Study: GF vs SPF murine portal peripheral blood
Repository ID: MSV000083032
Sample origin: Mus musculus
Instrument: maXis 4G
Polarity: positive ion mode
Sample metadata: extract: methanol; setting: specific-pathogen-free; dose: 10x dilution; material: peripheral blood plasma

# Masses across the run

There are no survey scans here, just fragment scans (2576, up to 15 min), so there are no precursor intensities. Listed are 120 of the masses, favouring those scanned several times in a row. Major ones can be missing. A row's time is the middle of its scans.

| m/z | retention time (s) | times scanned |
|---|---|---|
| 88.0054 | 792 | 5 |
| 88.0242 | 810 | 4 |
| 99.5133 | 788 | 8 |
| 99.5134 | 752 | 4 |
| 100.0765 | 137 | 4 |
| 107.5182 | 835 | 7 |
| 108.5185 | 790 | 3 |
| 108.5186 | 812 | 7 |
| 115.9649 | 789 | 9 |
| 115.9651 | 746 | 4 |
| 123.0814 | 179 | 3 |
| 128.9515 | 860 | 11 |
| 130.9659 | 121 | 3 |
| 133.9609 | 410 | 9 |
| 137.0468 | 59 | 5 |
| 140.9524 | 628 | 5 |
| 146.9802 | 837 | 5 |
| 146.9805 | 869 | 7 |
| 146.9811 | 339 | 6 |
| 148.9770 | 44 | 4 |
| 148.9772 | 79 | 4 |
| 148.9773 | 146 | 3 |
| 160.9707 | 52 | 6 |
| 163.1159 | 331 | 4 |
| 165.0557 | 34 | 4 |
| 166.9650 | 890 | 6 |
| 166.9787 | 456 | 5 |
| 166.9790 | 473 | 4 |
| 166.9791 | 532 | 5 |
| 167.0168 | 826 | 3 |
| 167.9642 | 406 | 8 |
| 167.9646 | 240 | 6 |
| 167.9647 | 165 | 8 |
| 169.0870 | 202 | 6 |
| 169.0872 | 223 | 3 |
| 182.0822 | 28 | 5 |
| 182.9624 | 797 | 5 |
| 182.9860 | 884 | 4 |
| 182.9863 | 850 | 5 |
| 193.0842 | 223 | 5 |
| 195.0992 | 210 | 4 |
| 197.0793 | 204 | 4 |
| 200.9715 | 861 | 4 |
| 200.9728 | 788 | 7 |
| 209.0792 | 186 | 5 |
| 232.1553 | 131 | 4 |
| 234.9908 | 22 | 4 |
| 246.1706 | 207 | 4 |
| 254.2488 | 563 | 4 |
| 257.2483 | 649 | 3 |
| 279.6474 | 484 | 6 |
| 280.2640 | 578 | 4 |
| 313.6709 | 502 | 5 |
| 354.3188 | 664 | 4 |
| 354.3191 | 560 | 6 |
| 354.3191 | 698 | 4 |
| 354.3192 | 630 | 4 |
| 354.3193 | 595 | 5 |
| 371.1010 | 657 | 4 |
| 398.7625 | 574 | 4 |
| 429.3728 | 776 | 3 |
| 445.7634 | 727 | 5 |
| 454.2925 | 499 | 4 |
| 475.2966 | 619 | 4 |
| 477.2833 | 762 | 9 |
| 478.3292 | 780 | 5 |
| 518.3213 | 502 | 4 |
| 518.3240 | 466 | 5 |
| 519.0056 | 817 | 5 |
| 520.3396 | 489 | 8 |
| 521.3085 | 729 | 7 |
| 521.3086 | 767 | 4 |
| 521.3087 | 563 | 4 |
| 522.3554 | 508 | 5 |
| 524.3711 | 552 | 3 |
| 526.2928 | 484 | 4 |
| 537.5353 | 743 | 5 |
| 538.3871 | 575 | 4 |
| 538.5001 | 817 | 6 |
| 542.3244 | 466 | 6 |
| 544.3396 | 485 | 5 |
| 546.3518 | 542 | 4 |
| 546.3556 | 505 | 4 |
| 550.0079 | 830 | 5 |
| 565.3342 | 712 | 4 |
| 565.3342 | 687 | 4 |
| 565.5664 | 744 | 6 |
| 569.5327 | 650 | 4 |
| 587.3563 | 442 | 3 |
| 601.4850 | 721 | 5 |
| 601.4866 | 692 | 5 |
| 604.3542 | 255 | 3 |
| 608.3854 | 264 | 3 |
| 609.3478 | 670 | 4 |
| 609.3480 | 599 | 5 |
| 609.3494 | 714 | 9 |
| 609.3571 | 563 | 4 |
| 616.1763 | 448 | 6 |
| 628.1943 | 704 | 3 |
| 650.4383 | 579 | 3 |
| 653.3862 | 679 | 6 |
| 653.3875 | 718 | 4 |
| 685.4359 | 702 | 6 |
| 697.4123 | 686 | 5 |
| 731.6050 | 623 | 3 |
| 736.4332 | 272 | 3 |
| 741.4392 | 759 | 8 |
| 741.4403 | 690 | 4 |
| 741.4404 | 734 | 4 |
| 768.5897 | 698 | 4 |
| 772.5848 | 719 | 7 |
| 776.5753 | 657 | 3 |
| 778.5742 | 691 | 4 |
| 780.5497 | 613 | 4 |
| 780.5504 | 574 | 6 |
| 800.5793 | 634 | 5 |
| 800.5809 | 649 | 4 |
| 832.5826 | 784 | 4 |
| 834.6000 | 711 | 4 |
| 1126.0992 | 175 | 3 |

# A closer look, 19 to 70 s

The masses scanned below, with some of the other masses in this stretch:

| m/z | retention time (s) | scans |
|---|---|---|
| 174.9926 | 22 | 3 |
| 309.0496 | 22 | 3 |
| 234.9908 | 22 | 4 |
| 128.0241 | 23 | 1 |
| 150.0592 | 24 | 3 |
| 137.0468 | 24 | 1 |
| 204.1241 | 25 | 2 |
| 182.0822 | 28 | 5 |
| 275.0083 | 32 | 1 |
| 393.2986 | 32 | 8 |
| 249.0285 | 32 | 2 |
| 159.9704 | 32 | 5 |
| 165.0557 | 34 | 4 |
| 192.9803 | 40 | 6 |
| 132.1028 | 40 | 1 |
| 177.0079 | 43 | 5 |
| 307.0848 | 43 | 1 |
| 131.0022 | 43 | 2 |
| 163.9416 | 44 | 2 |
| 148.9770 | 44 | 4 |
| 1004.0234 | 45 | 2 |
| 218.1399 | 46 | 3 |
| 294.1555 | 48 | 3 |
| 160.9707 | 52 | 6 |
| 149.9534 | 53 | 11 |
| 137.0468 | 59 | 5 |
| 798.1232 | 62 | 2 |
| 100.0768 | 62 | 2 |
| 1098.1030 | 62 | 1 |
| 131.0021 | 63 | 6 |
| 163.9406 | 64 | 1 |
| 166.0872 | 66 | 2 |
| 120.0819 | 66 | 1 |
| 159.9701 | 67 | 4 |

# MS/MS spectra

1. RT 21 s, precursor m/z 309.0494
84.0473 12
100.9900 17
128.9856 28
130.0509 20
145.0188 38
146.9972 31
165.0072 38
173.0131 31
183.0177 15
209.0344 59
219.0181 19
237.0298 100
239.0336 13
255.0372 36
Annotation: Mass differences fit C6H10O5 to 146.9972, C6H12O6 to 128.9856. No formula scored well. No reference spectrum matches.

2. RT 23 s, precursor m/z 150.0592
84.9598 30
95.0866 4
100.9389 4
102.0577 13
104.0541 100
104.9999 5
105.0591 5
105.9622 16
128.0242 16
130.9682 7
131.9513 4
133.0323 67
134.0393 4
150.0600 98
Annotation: Ion C5H12NO2S+, likely [M+H]+ of C5H11NO2S; structure open. A better scan would help confirm this.
Peaks:
150.0600 = precursor
133.0323 = C5H9O2S+ (loss of NH3)
104.0541 = C4H10NS+ (loss of CH2O2)
Ranked candidates for C5H11NO2S [M+H]+:
Methionine, CSCCC(N)C(=O)O: 0.32
none of these: 0.68

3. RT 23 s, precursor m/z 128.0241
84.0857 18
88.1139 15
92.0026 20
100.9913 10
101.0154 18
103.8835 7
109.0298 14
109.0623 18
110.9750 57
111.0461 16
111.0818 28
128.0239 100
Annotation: Mass differences fit 2 H2O to 92.0026. No formula scored well. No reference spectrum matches.

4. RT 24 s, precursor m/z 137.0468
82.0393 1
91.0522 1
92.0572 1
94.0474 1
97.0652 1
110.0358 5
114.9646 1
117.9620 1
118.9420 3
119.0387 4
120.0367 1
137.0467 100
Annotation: Ion formula probably C5H5N4O+. The call may need more than this one scan.

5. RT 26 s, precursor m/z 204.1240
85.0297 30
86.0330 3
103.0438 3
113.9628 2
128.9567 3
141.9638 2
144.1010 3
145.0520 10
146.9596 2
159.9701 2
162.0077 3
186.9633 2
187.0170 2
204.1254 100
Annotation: The ion is C9H18NO4+.
Peaks:
204.1254 = precursor
85.0297 = C4H5O2+

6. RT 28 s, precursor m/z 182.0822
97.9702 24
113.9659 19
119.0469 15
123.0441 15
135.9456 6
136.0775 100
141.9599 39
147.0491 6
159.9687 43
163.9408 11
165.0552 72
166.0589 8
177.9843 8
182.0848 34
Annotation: [M+H]+ of C9H11NO3: Tyrosine, NC(Cc1ccc(O)cc1)C(=O)O. Class: Carboxylic acids and derivatives.
Peaks:
165.0552 = C9H9O3+ (loss of NH3)
136.0775 = C8H10NO+ tyrosine immonium
123.0441 = C7H7O2+ (loss of C2H5NO)
Ranked candidates for C9H11NO3 [M+H]+:
Tyrosine, NC(Cc1ccc(O)cc1)C(=O)O: 0.91
none of these: 0.09

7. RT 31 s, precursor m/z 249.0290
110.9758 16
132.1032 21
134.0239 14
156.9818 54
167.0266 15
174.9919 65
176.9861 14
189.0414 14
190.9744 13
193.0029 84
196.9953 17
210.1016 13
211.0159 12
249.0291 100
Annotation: No formula scored well. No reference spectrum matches.

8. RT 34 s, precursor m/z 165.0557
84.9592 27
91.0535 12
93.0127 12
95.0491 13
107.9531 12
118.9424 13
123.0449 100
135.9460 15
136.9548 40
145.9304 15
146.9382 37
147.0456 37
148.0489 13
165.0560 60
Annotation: Ion formula probably C9H9O3+. A better scan would help confirm this.

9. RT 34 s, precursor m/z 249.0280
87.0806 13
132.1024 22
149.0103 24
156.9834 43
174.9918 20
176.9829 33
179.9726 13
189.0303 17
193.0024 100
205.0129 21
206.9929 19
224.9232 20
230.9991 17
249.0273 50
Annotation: No formula scored well. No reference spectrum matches.

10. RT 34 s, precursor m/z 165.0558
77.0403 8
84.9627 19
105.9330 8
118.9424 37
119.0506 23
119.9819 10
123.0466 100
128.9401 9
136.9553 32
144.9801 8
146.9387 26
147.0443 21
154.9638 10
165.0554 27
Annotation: Mass differences fit C2H2O to 123.0466, CH2O2 to 119.0506. No formula scored well. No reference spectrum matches.

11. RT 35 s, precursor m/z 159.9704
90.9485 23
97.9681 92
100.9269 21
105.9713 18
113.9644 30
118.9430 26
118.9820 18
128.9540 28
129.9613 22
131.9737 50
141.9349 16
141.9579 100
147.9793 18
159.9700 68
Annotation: Likely inorganic or metal-containing ion.

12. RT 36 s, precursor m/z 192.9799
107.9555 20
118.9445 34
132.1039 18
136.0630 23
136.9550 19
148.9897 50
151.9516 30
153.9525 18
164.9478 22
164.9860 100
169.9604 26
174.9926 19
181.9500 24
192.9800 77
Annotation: Likely inorganic or metal-containing ion.

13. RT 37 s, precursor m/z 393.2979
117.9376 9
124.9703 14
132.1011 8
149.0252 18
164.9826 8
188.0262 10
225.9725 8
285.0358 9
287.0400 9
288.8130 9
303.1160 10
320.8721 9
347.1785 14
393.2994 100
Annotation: The ion is C22H42NaO4+. Another ion of the same compound would help confirm this.

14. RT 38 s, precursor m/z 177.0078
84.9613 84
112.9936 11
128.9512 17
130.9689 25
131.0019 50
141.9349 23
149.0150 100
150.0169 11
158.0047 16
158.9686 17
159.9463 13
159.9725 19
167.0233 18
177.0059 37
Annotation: Likely iron adduct ion: FeC4H11NO3+.

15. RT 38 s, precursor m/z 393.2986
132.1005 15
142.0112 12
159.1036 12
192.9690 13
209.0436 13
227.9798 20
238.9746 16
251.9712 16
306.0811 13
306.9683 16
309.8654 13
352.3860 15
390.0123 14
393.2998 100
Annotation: Ion formula probably C22H42NaO4+. Another ion of the same compound would help confirm this. Much of the strong signal is not assigned to this ion.

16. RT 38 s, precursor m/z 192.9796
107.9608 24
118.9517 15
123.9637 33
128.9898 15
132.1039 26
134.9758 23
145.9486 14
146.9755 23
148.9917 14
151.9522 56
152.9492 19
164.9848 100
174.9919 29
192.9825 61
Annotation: Likely inorganic or metal-containing ion.

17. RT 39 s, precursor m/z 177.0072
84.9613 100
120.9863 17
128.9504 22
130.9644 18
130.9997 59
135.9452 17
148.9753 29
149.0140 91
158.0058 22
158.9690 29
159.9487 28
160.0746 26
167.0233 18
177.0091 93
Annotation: Likely iron adduct ion: FeC4H11NO3+.

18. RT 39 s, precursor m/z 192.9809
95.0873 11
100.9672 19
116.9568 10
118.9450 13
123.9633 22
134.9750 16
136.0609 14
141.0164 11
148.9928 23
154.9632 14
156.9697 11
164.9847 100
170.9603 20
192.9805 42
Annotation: Likely inorganic or metal-containing ion.

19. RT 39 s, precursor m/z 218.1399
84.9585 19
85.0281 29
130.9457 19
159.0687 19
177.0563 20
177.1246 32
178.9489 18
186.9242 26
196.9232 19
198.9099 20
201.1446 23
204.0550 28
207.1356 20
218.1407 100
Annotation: The ion is C10H20NO4+. A better scan would help confirm this. Much of the strong signal is not assigned to this ion.

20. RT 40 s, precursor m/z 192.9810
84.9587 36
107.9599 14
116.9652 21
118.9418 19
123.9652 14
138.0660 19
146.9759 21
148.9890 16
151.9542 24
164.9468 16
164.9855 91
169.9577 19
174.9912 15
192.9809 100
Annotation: Likely inorganic or metal-containing ion.

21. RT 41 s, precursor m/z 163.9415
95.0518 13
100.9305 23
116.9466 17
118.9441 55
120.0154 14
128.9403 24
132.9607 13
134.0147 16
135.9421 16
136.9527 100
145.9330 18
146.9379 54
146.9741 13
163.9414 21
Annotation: Likely inorganic or metal-containing ion.

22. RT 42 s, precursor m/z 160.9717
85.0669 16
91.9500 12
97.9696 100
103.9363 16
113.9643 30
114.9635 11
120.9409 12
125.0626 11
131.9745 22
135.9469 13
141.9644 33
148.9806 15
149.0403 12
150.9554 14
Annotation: Likely inorganic or metal-containing ion.

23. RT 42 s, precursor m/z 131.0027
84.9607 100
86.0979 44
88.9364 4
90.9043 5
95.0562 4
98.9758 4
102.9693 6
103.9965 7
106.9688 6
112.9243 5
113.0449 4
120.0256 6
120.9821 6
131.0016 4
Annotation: Likely inorganic or metal-containing ion.

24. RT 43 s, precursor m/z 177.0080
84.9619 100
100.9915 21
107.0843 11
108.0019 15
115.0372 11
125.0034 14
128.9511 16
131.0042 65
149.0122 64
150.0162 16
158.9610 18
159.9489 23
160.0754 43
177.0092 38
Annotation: Likely iron adduct ion: FeC4H11NO3+. A better scan would help confirm this.

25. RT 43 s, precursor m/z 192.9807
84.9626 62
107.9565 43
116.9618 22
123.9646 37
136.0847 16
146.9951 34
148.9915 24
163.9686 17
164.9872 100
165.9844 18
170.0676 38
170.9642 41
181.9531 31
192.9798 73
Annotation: Likely inorganic or metal-containing ion.

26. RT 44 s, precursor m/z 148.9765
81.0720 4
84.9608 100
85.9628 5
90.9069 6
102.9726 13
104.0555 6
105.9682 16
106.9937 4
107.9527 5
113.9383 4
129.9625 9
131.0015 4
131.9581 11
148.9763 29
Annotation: Likely iron adduct ion: FeC2H7NO3+.

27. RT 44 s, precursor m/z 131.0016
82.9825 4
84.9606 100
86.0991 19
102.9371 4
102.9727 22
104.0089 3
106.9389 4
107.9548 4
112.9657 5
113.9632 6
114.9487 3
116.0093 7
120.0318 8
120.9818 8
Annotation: Likely inorganic or metal-containing ion.

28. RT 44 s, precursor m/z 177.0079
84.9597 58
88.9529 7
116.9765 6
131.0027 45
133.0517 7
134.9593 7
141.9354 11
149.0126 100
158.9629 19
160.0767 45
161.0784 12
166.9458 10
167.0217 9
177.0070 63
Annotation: Likely iron adduct ion: FeC5H10N2Na+. A better scan would help confirm this.

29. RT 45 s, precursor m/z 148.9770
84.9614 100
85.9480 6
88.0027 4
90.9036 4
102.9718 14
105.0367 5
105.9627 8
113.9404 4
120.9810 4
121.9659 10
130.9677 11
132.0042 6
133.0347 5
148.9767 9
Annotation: Likely iron adduct ion: FeC2H7NO3+.

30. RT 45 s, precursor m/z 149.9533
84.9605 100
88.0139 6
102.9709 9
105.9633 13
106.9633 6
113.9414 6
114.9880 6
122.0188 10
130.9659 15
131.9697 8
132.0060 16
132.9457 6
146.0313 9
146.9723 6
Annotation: Likely inorganic or metal-containing ion.

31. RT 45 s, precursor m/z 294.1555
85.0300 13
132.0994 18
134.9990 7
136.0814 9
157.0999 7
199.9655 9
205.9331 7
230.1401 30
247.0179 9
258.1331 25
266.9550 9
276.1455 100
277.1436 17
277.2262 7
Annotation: Ion formula probably C12H24NO7+.
Peaks:
276.1455 = C12H22NO6+ (loss of H2O)
230.1401 = C11H20NO4+ (loss of CH2O2 + H2O)

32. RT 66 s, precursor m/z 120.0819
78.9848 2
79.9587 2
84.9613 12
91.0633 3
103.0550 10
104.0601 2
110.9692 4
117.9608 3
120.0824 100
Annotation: Mass differences fit NH3 to 103.0550. No formula scored well. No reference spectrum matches.

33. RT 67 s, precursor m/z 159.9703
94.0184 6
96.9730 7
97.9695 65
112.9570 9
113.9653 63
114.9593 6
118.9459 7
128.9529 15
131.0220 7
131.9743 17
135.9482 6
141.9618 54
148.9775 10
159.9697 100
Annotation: Likely inorganic or metal-containing ion.

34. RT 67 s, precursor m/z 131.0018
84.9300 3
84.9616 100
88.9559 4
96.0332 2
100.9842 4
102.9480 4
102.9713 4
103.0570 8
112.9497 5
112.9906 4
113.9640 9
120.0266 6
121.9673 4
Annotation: Likely inorganic or metal-containing ion.

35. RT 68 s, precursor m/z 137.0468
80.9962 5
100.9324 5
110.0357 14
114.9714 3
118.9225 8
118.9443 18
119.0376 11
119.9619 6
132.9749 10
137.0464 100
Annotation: Mass differences fit H2O to 119.0376, HCN to 110.0357. No formula scored well. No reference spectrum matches.

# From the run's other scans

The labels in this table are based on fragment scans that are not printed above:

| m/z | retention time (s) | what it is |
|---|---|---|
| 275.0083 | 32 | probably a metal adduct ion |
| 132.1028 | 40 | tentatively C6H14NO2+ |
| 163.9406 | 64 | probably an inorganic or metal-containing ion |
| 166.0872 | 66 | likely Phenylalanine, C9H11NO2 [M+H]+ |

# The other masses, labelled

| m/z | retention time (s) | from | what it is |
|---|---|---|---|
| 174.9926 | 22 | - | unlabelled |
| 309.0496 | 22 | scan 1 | unlabelled |
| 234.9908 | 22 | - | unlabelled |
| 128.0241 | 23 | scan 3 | unlabelled |
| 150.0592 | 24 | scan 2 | probably C5H11NO2S [M+H]+ |
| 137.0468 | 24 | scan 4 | tentatively C5H5N4O+ |
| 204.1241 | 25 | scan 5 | C9H18NO4+ |
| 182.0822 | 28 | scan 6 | Tyrosine, C9H11NO3 [M+H]+ |
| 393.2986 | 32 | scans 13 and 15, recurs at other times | probably C22H42NaO4+ (perhaps background, or a peak's tail) |
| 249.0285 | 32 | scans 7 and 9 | unlabelled |
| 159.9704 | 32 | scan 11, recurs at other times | probably an inorganic or metal-containing ion (perhaps background, or a peak's tail) |
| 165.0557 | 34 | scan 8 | tentatively C9H9O3+ |
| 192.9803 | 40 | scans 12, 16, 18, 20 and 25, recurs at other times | probably an inorganic or metal-containing ion (perhaps background, or a peak's tail) |
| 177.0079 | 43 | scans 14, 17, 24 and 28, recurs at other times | probably an iron adduct ion (perhaps background, or a peak's tail) |
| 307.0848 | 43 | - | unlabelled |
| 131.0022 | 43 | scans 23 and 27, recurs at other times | probably an inorganic or metal-containing ion (perhaps background, or a peak's tail) |
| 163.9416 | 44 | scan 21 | probably an inorganic or metal-containing ion |
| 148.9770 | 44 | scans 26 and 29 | probably an iron adduct ion |
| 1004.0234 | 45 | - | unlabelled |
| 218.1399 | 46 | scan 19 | probably C10H20NO4+ (the spectrum may be mixed) |
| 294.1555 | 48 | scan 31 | tentatively C12H24NO7+ |
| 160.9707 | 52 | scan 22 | probably an inorganic or metal-containing ion |
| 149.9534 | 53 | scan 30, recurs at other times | probably an inorganic or metal-containing ion (perhaps background, or a peak's tail) |
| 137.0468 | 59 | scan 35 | unlabelled |
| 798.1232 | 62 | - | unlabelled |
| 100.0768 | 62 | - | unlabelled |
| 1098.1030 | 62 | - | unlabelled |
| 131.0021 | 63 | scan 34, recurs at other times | probably an inorganic or metal-containing ion (perhaps background, or a peak's tail) |
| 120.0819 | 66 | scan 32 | unlabelled |
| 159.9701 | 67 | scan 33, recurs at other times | probably an inorganic or metal-containing ion (perhaps background, or a peak's tail) |